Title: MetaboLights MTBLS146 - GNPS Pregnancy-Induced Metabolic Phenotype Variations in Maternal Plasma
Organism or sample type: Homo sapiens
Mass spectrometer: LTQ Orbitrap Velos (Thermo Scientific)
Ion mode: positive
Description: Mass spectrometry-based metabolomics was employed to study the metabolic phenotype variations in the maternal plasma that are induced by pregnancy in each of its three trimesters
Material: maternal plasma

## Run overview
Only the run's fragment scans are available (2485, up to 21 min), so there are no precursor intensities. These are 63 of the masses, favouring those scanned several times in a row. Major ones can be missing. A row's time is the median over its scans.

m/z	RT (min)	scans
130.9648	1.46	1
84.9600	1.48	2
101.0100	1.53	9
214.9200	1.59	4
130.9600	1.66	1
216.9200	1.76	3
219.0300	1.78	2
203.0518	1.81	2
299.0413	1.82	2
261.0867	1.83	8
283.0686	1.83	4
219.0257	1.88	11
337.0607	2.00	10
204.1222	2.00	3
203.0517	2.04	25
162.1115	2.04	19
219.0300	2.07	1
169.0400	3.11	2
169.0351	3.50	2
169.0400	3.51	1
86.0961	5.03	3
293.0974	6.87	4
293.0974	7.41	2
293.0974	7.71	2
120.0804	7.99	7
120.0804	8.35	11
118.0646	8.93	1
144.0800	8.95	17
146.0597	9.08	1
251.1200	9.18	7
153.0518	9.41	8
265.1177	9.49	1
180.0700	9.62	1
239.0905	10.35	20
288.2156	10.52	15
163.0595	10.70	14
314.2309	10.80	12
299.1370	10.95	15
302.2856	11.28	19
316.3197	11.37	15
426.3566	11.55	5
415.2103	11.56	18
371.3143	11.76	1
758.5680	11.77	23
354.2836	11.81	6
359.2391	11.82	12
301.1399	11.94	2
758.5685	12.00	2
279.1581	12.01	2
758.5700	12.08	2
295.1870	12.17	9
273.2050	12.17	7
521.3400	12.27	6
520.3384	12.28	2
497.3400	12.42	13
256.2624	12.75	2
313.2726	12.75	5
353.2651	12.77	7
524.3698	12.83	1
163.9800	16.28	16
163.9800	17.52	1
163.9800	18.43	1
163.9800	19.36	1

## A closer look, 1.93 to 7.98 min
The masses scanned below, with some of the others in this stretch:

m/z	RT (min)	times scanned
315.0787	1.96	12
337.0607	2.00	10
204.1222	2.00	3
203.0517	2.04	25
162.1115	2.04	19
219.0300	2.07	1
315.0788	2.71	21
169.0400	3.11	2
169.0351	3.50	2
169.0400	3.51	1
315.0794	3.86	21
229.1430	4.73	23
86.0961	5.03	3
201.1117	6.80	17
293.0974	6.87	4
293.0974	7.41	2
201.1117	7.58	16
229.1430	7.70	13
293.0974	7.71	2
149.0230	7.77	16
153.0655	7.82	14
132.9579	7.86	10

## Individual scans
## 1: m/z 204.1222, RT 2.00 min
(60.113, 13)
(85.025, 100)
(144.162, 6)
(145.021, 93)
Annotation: Best ion formula, uncertain: C9H18NO4+. This scan alone may not settle the call. Some main peaks are unassigned, so the spectrum may be mixed.

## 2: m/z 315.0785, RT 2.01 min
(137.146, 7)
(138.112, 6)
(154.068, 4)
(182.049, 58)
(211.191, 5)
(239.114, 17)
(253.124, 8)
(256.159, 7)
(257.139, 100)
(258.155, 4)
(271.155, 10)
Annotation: The ion is C10H16N2NaO8+. This scan alone may not settle the call. Some main peaks are unassigned, so the spectrum may be mixed.

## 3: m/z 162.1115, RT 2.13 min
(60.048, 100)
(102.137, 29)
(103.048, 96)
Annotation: Best ion formula, uncertain: C7H16NO3+. This scan alone may not settle the call. Some main peaks are unassigned, so the spectrum may be mixed.

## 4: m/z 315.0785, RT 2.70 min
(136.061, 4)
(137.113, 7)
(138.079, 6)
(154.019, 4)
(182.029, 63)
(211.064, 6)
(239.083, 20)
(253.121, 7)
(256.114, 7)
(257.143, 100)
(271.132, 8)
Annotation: Best ion formula, uncertain: C10H16N2NaO8+. This scan alone may not settle the call. Some main peaks are unassigned, so the spectrum may be mixed.

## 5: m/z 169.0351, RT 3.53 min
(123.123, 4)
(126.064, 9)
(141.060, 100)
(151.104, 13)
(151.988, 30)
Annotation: Best ion formula, uncertain: C5H5N4O3+. This scan alone may not settle the call. Some main peaks are unassigned, so the spectrum may be mixed.

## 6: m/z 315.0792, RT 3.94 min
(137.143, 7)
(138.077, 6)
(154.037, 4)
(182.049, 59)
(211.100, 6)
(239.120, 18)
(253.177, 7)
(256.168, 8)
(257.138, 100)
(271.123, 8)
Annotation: The ion is C10H16N2NaO8+. This scan alone may not settle the call. Some main peaks are unassigned, so the spectrum may be mixed.

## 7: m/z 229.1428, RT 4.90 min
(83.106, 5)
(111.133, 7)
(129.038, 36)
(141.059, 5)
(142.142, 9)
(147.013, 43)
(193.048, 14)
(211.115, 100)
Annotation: Best ion formula, uncertain: C12H21O4+. This scan alone may not settle the call. Some main peaks are unassigned, so the spectrum may be mixed.

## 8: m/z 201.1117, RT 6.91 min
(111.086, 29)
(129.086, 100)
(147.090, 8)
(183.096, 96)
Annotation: Best ion formula, uncertain: C10H17O4+. This scan alone may not settle the call. Some main peaks are unassigned, so the spectrum may be mixed.

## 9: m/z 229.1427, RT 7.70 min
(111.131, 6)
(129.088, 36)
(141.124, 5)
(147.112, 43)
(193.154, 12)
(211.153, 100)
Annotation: Best ion formula, uncertain: C12H21O4+. This scan alone may not settle the call. Some main peaks are unassigned, so the spectrum may be mixed.

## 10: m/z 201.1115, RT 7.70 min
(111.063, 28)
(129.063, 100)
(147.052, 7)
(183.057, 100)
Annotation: Best ion formula, uncertain: C10H17O4+. This scan alone may not settle the call. Some main peaks are unassigned, so the spectrum may be mixed.

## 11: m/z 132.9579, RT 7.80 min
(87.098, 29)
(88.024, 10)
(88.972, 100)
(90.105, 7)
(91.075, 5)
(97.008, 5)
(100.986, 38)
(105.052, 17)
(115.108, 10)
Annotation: Likely inorganic or metal-containing ion. This scan alone may not settle the call.

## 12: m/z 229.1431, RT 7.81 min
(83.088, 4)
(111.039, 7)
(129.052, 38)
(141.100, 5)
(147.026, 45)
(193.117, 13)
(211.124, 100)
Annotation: The ion is C12H21O4+. This scan alone may not settle the call. Some main peaks are unassigned, so the spectrum may be mixed.

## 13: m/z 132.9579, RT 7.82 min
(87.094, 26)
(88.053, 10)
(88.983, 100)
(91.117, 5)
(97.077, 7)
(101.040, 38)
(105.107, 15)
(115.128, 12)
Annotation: Likely inorganic or metal-containing ion. This scan alone may not settle the call.

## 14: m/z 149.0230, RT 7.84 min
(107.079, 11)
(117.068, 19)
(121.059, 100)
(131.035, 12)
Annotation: Best ion formula, uncertain: C8H5O3+. This scan alone may not settle the call. Some main peaks are unassigned, so the spectrum may be mixed.

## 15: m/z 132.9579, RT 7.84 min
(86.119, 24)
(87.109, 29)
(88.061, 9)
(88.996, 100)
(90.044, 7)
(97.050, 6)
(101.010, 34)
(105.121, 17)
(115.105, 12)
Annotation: Likely inorganic or metal-containing ion. This scan alone may not settle the call.

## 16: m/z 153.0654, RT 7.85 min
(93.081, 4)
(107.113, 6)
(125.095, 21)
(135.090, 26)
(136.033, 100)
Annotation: Best ion formula, uncertain: C7H9N2O2+. This scan alone may not settle the call. Some main peaks are unassigned, so the spectrum may be mixed.

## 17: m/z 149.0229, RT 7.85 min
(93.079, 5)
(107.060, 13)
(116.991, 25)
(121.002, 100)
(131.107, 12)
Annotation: Best ion formula, uncertain: C8H5O3+. This scan alone may not settle the call. Some main peaks are unassigned, so the spectrum may be mixed.

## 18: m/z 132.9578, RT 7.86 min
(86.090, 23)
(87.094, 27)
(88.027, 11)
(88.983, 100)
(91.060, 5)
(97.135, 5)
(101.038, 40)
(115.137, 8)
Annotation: Likely inorganic or metal-containing ion. This scan alone may not settle the call.

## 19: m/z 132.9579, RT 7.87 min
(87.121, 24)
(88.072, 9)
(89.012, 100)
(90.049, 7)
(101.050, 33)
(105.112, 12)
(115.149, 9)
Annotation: Likely inorganic or metal-containing ion. This scan alone may not settle the call.

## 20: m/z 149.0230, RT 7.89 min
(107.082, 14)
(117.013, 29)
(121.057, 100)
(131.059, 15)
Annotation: Best ion formula, uncertain: C8H5O3+. This scan alone may not settle the call. Some main peaks are unassigned, so the spectrum may be mixed.

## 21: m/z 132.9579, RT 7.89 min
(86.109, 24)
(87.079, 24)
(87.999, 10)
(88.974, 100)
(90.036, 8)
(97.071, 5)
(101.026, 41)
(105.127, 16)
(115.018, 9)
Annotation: Likely inorganic or metal-containing ion. This scan alone may not settle the call.

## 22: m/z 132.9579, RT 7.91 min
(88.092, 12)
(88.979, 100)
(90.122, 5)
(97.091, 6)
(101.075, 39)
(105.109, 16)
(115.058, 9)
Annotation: Likely inorganic or metal-containing ion. This scan alone may not settle the call.

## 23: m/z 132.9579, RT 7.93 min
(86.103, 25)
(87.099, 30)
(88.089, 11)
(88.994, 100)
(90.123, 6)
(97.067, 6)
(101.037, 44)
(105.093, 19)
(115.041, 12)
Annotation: Likely inorganic or metal-containing ion. This scan alone may not settle the call.

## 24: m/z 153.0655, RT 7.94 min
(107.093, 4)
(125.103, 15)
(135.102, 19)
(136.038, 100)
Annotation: Tentatively N1-Methyl-4-pyridone-3-carboxamide, Cn1ccc(=O)c(C(N)=O)c1 or a related isomer (C7H8N2O2, [M+H]+).
Chance of each structure for C7H8N2O2 [M+H]+:
N1-Methyl-4-pyridone-3-carboxamide, Cn1ccc(=O)c(C(N)=O)c1 0.44
something else 0.56
Annotated peaks:
m/z 136.038 C7H6NO2+ loss of NH3

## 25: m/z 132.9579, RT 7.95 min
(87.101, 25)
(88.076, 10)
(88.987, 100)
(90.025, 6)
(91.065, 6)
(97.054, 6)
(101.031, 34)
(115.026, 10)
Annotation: Likely inorganic or metal-containing ion. This scan alone may not settle the call.

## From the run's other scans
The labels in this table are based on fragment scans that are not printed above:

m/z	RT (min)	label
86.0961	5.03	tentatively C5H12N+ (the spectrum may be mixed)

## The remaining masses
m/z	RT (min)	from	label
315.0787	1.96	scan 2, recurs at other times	probably C10H16N2NaO8+ (the spectrum may be mixed) (perhaps background, or a peak's tail)
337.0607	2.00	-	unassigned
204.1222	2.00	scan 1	tentatively C9H18NO4+ (the spectrum may be mixed)
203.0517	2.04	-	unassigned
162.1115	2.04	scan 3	tentatively C7H16NO3+ (the spectrum may be mixed)
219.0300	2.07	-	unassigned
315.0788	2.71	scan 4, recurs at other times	tentatively C10H16N2NaO8+ (the spectrum may be mixed) (perhaps background, or a peak's tail)
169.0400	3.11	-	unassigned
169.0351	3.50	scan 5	tentatively C5H5N4O3+ (the spectrum may be mixed)
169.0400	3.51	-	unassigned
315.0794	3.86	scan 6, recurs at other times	probably C10H16N2NaO8+ (the spectrum may be mixed) (perhaps background, or a peak's tail)
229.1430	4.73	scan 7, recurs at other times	tentatively C12H21O4+ (the spectrum may be mixed) (perhaps background, or a peak's tail)
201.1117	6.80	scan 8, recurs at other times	tentatively C10H17O4+ (the spectrum may be mixed) (perhaps background, or a peak's tail)
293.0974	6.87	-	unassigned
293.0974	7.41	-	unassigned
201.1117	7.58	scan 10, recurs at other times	tentatively C10H17O4+ (the spectrum may be mixed) (perhaps background, or a peak's tail)
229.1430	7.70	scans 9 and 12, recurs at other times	tentatively C12H21O4+ (the spectrum may be mixed) (perhaps background, or a peak's tail)
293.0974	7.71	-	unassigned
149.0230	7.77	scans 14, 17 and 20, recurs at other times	tentatively C8H5O3+ (the spectrum may be mixed) (perhaps background, or a peak's tail)
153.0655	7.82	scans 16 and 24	tentatively N1-Methyl-4-pyridone-3-carboxamide or an isomer, C7H8N2O2 [M+H]+
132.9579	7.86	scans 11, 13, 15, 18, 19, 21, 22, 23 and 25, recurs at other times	probably an inorganic or metal-containing ion (perhaps background, or a peak's tail)